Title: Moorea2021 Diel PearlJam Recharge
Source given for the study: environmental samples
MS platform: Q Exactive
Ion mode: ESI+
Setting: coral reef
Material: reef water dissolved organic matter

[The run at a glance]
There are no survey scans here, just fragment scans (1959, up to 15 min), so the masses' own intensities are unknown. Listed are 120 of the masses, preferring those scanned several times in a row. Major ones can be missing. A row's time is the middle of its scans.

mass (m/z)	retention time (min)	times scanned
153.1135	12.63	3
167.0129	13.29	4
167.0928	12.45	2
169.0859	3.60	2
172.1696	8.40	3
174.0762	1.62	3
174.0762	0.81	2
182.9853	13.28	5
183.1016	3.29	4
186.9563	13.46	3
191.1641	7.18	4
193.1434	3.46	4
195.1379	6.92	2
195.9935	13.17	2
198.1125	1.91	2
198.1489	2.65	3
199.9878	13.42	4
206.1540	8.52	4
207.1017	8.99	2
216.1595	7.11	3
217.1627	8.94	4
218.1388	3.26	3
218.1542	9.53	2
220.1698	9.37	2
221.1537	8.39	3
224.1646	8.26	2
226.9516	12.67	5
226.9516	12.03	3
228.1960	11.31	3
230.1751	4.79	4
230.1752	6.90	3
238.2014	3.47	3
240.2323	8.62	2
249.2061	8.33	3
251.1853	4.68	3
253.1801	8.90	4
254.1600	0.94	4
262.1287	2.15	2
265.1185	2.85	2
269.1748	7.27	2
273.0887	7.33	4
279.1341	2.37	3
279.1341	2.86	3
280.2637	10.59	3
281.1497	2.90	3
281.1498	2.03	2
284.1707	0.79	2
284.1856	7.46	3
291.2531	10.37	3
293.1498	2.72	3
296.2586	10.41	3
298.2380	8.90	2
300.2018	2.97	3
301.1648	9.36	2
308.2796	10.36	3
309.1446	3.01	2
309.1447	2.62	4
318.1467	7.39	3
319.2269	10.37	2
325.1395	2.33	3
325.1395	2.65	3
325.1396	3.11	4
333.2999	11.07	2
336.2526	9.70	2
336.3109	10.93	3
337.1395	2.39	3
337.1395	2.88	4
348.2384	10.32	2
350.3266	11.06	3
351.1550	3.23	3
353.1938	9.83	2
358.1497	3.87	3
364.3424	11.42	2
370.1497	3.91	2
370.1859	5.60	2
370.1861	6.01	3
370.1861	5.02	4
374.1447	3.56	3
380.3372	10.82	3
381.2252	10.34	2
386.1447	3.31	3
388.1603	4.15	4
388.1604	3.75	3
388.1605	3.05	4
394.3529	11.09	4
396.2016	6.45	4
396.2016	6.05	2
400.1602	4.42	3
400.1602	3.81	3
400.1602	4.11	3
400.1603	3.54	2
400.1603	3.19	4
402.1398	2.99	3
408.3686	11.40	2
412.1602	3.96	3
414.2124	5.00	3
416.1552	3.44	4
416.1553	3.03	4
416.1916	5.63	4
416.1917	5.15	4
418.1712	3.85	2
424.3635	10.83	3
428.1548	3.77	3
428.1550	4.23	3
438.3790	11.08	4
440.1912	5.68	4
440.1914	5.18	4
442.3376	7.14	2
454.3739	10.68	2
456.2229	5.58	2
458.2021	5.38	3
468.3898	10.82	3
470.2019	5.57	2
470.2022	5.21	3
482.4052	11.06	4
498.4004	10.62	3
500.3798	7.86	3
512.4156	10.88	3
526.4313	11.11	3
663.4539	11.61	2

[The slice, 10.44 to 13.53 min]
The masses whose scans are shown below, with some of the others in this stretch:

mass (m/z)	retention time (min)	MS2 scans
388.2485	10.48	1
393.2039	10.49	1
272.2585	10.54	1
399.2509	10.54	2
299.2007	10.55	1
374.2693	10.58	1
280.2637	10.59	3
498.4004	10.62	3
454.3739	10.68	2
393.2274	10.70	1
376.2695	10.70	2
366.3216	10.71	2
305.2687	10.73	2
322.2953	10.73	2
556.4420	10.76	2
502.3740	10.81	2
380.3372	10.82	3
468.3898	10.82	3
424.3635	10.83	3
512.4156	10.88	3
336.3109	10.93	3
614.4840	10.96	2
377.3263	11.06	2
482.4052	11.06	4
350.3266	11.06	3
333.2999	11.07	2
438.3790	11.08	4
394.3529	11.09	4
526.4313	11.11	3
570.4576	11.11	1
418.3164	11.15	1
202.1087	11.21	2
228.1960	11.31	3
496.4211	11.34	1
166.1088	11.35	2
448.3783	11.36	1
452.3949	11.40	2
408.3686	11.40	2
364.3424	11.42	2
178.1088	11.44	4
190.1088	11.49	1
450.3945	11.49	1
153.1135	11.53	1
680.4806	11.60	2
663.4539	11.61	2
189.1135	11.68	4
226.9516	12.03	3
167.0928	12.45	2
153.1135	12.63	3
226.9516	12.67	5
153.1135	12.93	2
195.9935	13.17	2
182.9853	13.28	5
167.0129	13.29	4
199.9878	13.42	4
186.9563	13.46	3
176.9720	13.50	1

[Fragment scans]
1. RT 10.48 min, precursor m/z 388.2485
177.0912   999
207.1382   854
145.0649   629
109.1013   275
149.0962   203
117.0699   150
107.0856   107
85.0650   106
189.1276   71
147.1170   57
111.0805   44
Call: Composition C23H34NO4+; not identified further.
Peak formulas, by exact mass:
207.1382 C13H19O2+
189.1276 C13H17O+
177.0912 C11H13O2+
149.0962 C10H13O+
147.1170 C11H15+
145.0649 C10H9O+
117.0699 C9H9+
111.0805 C7H11O+
109.1013 C8H13+
107.0856 C8H11+
85.0650 C5H9O+

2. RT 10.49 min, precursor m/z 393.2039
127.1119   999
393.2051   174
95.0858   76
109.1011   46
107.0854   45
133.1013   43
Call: Ion C23H30NaO4+, likely [M+Na]+ of C23H30O4; structure open. Another ion of the same compound would help confirm this.
Peak formulas, by exact mass:
393.2051 precursor
133.1013 C10H13+
127.1119 C8H15O+
109.1011 C8H13+
107.0854 C8H11+
95.0858 C7H11+

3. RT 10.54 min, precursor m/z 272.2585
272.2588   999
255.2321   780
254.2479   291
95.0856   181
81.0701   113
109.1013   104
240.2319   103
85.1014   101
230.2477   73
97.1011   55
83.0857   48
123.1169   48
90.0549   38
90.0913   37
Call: Level 3: C16H33NO2 | [M+H]+ | Myristoyl Ethanolamide or isomer | CCCCCCCCCCCCCC(=O)NCCO Lipid shorthand: NAE 14:0. Chain, branch and double-bond positions are not determined. Belongs to Organonitrogen compounds.
Peak formulas, by exact mass:
272.2588 precursor
255.2321 C16H31O2+ loss of NH3
254.2479 C16H32NO+ loss of H2O
123.1169 C9H15+
109.1013 C8H13+
97.1011 C7H13+
95.0856 C7H11+
85.1014 C6H13+
83.0857 C6H11+
81.0701 C6H9+

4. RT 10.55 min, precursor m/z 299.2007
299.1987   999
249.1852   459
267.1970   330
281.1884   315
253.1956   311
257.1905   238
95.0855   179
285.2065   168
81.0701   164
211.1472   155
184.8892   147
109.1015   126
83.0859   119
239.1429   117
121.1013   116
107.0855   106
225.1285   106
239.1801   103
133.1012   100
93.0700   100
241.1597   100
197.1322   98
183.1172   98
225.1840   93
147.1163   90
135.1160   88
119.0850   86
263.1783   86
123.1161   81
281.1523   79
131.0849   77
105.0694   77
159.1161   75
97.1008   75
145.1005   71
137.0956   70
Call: Losses from the precursor: C2H2O to 257.1905, CH2O2 to 253.1956, C2H4O2 to 239.1801. By mass alone: 147.1163 C11H15+, 133.1012 C10H13+, 121.1013 C9H13+, 119.0850 C9H11+, 109.1015 C8H13+, 107.0855 C8H11+, 105.0694 C8H9+, 97.1008 C7H13+, 95.0855 C7H11+, 93.0700 C7H9+, 83.0859 C6H11+, 81.0701 C6H9+.

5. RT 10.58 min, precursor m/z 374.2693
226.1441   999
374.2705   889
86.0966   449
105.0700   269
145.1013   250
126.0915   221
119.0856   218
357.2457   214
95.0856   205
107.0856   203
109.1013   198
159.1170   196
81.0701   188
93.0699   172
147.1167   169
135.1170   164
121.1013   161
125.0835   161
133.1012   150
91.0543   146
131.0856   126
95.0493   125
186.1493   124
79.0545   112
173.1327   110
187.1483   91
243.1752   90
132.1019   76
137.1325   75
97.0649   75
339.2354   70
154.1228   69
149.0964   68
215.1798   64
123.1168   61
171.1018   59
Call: Ion C23H36NO3+, likely [M+H]+ of C23H35NO3; structure open.
Peak formulas, by exact mass:
374.2705 precursor
243.1752 C17H23O+
226.1441 C12H20NO3+
215.1798 C16H23+
187.1483 C14H19+
186.1493 C10H20NO2+
173.1327 C13H17+
171.1018 C9H15O3+
159.1170 C12H15+
154.1228 C9H16NO+
149.0964 C10H13O+
147.1167 C11H15+
145.1013 C11H13+
137.1325 C10H17+
135.1170 C10H15+
133.1012 C10H13+
132.1019 C6H14NO2+
131.0856 C10H11+
126.0915 C7H12NO+
123.1168 C9H15+
121.1013 C9H13+
119.0856 C9H11+
109.1013 C8H13+
107.0856 C8H11+
105.0700 C8H9+
97.0649 C6H9O+
95.0856 C7H11+
95.0493 C6H7O+
93.0699 C7H9+
91.0543 C7H7+
86.0966 C5H12N+
81.0701 C6H9+
79.0545 C6H7+

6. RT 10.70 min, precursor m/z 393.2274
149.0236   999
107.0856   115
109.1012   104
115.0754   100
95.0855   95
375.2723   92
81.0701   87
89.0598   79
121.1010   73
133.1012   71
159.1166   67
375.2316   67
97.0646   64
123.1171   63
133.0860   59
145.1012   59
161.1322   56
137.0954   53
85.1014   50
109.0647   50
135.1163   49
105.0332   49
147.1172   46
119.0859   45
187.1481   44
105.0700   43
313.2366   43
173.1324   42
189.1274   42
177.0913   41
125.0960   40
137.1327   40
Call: Ion C22H33O6+, likely [M+H]+ of C22H32O6; structure open.
Peak formulas, by exact mass:
189.1274 C13H17O+
187.1481 C14H19+
177.0913 C11H13O2+
173.1324 C13H17+
161.1322 C12H17+
159.1166 C12H15+
149.0236 C8H5O3+
147.1172 C11H15+
145.1012 C11H13+
137.1327 C10H17+
137.0954 C9H13O+
135.1163 C10H15+
133.1012 C10H13+
125.0960 C8H13O+
123.1171 C9H15+
121.1010 C9H13+
119.0859 C9H11+
115.0754 C6H11O2+
109.1012 C8H13+
109.0647 C7H9O+
107.0856 C8H11+
105.0700 C8H9+
105.0332 C7H5O+
97.0646 C6H9O+
95.0855 C7H11+
85.1014 C6H13+
81.0701 C6H9+

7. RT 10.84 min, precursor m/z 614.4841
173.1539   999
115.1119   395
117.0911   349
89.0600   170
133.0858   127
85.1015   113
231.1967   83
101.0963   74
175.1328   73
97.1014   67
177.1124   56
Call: Ion C31H68NO10+, likely [M+NH4]+ of C31H64O10; structure open. Class: Organooxygen compounds.
Peak formulas, by exact mass:
231.1967 C13H27O3+
177.1124 C8H17O4+
175.1328 C9H19O3+
173.1539 C10H21O2+
133.0858 C6H13O3+
117.0911 C6H13O2+
115.1119 C7H15O+
101.0963 C6H13O+
97.1014 C7H13+
89.0600 C4H9O2+
85.1015 C6H13+
Structure candidates for C31H64O10 [M+NH4]+, most likely first:
CCCCOCC(C)OCC(C)OCC(C)OCC(C)OCC(C)OCC(C)OCC(C)OCC(C)OCC(C)O 43%
CCCCOC(C)COC(C)COC(C)COC(C)COC(C)COC(C)COC(C)COC(C)COC(C)CO 14%
other 43%

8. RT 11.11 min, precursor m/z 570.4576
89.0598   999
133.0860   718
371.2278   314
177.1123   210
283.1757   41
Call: Ion C29H64NO9+, likely [M+NH4]+ of C29H60O9; structure open. Class: Organooxygen compounds.
Peak formulas, by exact mass:
371.2278 C16H35O9+
283.1757 C12H27O7+
177.1123 C8H17O4+
133.0860 C6H13O3+
89.0598 C4H9O2+
Structure candidates for C29H60O9 [M+NH4]+, most likely first:
CCCCCCCCCCCC(C)OCCOCCOCCOCCOCCOCCOCCOCCO 26%
CCCCCCCCCCCCCOCCOCCOCCOCCOCCOCCOCCOCCO 14%
CCCCCCCCCCC(CC)OCCOCCOCCOCCOCCOCCOCCOCCO (in silico) 4%
CCCCCCC(CCCCCC)OCCOCCOCCOCCOCCOCCOCCOCCO (in silico) 3%
other 53%

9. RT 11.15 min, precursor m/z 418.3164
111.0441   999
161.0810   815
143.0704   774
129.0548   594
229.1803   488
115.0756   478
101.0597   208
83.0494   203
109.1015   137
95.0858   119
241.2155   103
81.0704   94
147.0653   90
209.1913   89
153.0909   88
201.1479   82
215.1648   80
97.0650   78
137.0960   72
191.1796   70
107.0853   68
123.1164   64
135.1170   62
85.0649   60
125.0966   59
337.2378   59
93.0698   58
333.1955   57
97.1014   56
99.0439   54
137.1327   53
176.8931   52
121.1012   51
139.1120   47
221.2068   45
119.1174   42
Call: Ion C22H44NO6+, likely [M+NH4]+ of C22H40O6; structure open. Class: Fatty Acyls.
Peak formulas, by exact mass:
337.2378 C20H33O4+
241.2155 C15H29O2+
229.1803 C13H25O3+
215.1648 C12H23O3+
201.1479 C11H21O3+
191.1796 C14H23+
161.0810 C7H13O4+
153.0909 C9H13O2+
147.0653 C6H11O4+
143.0704 C7H11O3+
139.1120 C9H15O+
137.1327 C10H17+
137.0960 C9H13O+
135.1170 C10H15+
129.0548 C6H9O3+
125.0966 C8H13O+
123.1164 C9H15+
121.1012 C9H13+
115.0756 C6H11O2+
111.0441 C6H7O2+
109.1015 C8H13+
107.0853 C8H11+
101.0597 C5H9O2+
99.0439 C5H7O2+
97.1014 C7H13+
97.0650 C6H9O+
95.0858 C7H11+
93.0698 C7H9+
85.0649 C5H9O+
83.0494 C5H7O+
81.0704 C6H9+

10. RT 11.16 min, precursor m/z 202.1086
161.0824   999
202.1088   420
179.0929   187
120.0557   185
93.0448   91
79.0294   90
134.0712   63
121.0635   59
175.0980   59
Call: Composition C10H12N5+; not identified further.
Peak formulas, by exact mass:
202.1088 precursor
175.0980 C9H11N4+ loss of HCN
161.0824 C8H9N4+ loss of C2H3N
134.0712 C7H8N3+ loss of C3H4N2
120.0557 C6H6N3+ loss of C4H6N2
93.0448 C5H5N2+
79.0294 C4H3N2+

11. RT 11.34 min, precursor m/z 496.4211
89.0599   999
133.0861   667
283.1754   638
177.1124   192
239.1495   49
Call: Ion C26H58NO7+, likely [M+NH4]+ of C26H54O7; structure open. Class: Organooxygen compounds.
Peak formulas, by exact mass:
283.1754 C12H27O7+
239.1495 C10H23O6+

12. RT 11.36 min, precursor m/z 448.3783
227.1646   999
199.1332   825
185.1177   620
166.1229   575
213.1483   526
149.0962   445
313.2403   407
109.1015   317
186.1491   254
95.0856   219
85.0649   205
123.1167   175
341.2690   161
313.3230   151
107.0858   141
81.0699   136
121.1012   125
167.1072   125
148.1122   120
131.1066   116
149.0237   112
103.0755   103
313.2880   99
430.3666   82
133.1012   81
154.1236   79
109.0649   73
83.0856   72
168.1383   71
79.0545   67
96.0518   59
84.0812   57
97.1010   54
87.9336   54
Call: Composition C28H50NO3+; not identified further.
Peak formulas, by exact mass:
313.2880 C23H37+
227.1646 C13H23O3+
213.1483 C12H21O3+
199.1332 C11H19O3+
186.1491 C10H20NO2+
185.1177 C10H17O3+
168.1383 C10H18NO+
167.1072 C10H15O2+
166.1229 C10H16NO+
154.1236 C9H16NO+
149.0962 C10H13O+
149.0237 C8H5O3+
148.1122 C10H14N+
133.1012 C10H13+
131.1066 C7H15O2+
123.1167 C9H15+
121.1012 C9H13+
109.1015 C8H13+
109.0649 C7H9O+
107.0858 C8H11+
103.0755 C5H11O2+
97.1010 C7H13+
95.0856 C7H11+
85.0649 C5H9O+
84.0812 C5H10N+
83.0856 C6H11+
81.0699 C6H9+
79.0545 C6H7+

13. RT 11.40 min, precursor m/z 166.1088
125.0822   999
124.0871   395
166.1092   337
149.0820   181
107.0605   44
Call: Composition C7H12N5+; not identified further.
Peak formulas, by exact mass:
166.1092 precursor
149.0820 C7H9N4+ loss of NH3
125.0822 C5H9N4+ loss of C2H3N
124.0871 C6H10N3+ loss of CH2N2
107.0605 C6H7N2+ loss of CH5N3

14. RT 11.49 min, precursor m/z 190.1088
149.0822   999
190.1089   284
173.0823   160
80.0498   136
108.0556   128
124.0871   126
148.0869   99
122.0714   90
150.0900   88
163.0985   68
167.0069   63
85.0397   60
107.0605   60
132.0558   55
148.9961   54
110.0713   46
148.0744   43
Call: Composition C9H12N5+; not identified further.
Peak formulas, by exact mass:
190.1089 precursor
173.0823 C9H9N4+ loss of NH3
163.0985 C8H11N4+ loss of HCN
149.0822 C7H9N4+ loss of C2H3N
148.0869 C8H10N3+ loss of CH2N2
132.0558 C7H6N3+ loss of C2H6N2
124.0871 C6H10N3+ loss of C3H2N2
122.0714 C6H8N3+ loss of C3H4N2
110.0713 C5H8N3+ loss of C4H4N2
108.0556 C5H6N3+ loss of C4H6N2
107.0605 C6H7N2+ loss of C3H5N3
80.0498 C5H6N+

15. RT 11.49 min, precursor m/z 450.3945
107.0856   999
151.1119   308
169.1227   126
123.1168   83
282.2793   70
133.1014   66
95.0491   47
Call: Tentative composition C28H52NO3+.
Peak formulas, by exact mass:
282.2793 C18H36NO+
169.1227 C10H17O2+
151.1119 C10H15O+
133.1014 C10H13+
123.1168 C9H15+
107.0856 C8H11+
95.0491 C6H7O+

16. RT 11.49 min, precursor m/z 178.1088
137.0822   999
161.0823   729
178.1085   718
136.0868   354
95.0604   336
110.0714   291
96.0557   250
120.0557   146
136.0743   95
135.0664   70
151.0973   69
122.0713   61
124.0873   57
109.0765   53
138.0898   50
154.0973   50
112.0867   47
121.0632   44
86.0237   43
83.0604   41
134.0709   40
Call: Composition C8H12N5+; not identified further.
Peak formulas, by exact mass:
178.1085 precursor
161.0823 C8H9N4+ loss of NH3
151.0973 C7H11N4+ loss of HCN
137.0822 C6H9N4+ loss of C2H3N
136.0868 C7H10N3+ loss of CH2N2
135.0664 C6H7N4+ loss of C2H5N
134.0709 C7H8N3+ loss of CH4N2
124.0873 C6H10N3+ loss of C2H2N2
122.0713 C6H8N3+ loss of C2H4N2
120.0557 C6H6N3+ loss of C2H6N2
112.0867 C5H10N3+ loss of C3H2N2
110.0714 C5H8N3+ loss of C3H4N2
109.0765 C6H9N2+ loss of C2H3N3
96.0557 C4H6N3+ loss of C4H6N2
95.0604 C5H7N2+ loss of C3H5N3
83.0604 C4H7N2+ loss of C4H5N3

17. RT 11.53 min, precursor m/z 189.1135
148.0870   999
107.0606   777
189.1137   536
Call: Composition C10H13N4+; not identified further.
Peak formulas, by exact mass:
189.1137 precursor
148.0870 C8H10N3+ loss of C2H3N
107.0606 C6H7N2+ loss of C4H6N2

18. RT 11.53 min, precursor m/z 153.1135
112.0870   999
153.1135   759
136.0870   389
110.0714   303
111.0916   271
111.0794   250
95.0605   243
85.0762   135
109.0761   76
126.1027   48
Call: Composition C7H13N4+; not identified further.
Peak formulas, by exact mass:
153.1135 precursor
136.0870 C7H10N3+ loss of NH3
126.1027 C6H12N3+ loss of HCN
112.0870 C5H10N3+ loss of C2H3N
111.0916 C6H11N2+ loss of CH2N2
110.0714 C5H8N3+ loss of C2H5N
109.0761 C6H9N2+ loss of CH4N2
95.0605 C5H7N2+ loss of C2H6N2
85.0762 C4H9N2+ loss of C3H4N2

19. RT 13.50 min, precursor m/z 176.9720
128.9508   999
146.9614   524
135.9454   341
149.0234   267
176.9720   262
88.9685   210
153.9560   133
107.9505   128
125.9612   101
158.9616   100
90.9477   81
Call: Reads as inorganic or metal-containing ion.

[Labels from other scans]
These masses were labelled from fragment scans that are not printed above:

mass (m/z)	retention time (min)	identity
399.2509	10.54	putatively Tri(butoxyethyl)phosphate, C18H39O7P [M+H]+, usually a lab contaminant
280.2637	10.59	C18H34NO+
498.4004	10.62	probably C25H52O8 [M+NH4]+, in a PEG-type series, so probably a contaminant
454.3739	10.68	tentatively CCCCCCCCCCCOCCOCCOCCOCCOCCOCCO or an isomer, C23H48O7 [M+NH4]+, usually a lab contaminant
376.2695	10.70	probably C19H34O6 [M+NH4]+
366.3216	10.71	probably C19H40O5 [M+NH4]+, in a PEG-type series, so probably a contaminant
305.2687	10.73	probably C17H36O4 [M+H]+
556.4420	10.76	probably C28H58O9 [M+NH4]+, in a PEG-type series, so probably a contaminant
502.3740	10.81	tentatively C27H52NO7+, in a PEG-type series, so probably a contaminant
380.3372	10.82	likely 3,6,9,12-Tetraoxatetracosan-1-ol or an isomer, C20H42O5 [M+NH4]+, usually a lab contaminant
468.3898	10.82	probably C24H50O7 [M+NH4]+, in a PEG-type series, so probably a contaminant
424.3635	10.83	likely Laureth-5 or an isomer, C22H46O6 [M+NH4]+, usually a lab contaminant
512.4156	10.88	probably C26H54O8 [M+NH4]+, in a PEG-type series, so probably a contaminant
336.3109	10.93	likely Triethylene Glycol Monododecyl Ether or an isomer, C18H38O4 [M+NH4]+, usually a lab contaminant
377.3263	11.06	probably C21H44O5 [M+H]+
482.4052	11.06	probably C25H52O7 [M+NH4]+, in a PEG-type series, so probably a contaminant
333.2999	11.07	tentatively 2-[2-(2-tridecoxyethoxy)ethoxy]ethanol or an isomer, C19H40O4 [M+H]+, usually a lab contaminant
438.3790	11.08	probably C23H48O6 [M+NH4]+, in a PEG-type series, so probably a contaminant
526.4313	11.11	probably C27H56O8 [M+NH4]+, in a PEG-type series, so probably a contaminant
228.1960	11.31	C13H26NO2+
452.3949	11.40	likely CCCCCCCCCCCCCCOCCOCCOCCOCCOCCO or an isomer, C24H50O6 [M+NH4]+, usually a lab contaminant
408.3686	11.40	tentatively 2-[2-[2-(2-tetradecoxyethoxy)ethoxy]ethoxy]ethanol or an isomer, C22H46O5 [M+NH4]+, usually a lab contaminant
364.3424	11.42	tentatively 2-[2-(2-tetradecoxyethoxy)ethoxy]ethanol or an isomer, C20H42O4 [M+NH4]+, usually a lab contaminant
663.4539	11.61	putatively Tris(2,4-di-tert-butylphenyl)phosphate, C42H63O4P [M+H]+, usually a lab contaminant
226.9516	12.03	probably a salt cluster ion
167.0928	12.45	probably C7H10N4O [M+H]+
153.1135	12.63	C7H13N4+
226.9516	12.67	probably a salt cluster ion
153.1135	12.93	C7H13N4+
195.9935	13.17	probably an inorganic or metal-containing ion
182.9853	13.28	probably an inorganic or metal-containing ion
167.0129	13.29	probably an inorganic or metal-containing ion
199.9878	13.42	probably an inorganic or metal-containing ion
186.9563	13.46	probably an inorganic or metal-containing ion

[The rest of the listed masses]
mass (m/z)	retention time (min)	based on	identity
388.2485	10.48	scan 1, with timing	probably [M+NH4]+ of the molecule that gives 393.2039 (C23H30O4)
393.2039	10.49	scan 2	probably C23H30O4 [M+Na]+
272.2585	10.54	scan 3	tentatively Myristoyl Ethanolamide or an isomer, C16H33NO2 [M+H]+
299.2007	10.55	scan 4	no label
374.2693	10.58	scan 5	probably C23H35NO3 [M+H]+
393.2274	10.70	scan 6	probably C22H32O6 [M+H]+
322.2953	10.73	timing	probably [M+NH4]+ of the molecule that gives 305.2687 (C17H36O4)
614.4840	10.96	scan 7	probably C31H64O10 [M+NH4]+
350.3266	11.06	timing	probably [M+NH4]+ of the molecule that gives 333.2999 (tentatively 2-[2-(2-tridecoxyethoxy)ethoxy]ethanol or an isomer), usually a lab contaminant
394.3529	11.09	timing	probably [M+NH4]+ of the molecule that gives 377.3263 (C21H44O5)
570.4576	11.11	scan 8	probably C29H60O9 [M+NH4]+, in a PEG-type series, so probably a contaminant
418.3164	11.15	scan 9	probably C22H40O6 [M+NH4]+
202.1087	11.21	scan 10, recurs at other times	C10H12N5+ (perhaps background, or a peak's tail)
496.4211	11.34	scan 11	probably C26H54O7 [M+NH4]+, in a PEG-type series, so probably a contaminant
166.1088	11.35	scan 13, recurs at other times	C7H12N5+ (perhaps background, or a peak's tail)
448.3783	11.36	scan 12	C28H50NO3+
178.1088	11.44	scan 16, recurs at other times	C8H12N5+ (perhaps background, or a peak's tail)
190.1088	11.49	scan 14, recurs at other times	C9H12N5+ (perhaps background, or a peak's tail)
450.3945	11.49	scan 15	tentatively C28H52NO3+
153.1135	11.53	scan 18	C7H13N4+
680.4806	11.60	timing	probably [M+NH4]+ of the molecule that gives 663.4539 (putatively Tris(2,4-di-tert-butylphenyl)phosphate), usually a lab contaminant
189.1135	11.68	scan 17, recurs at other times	C10H13N4+ (perhaps background, or a peak's tail)
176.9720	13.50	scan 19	probably an inorganic or metal-containing ion

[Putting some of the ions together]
- At 10.49 min, 2 masses probably come from one molecule, C23H30O4: 393.2039 [M+Na]+ and 388.2485 [M+NH4]+.
- At 10.73 min, 2 masses probably come from one molecule, C17H36O4: 305.2687 [M+H]+ and 322.2953 [M+NH4]+.
- At 11.06 min, 2 masses probably come from one molecule, C21H44O5: 377.3263 [M+H]+ and 394.3529 [M+NH4]+.
- At 11.07 min, 2 masses probably come from one molecule, tentatively 2-[2-(2-tridecoxyethoxy)ethoxy]ethanol or an isomer (C19H40O4), usually a lab contaminant: 333.2999 [M+H]+ and 350.3266 [M+NH4]+.
- At 11.61 min, 2 masses probably come from one molecule, putatively Tris(2,4-di-tert-butylphenyl)phosphate (C42H63O4P), usually a lab contaminant: 663.4539 [M+H]+ and 680.4806 [M+NH4]+.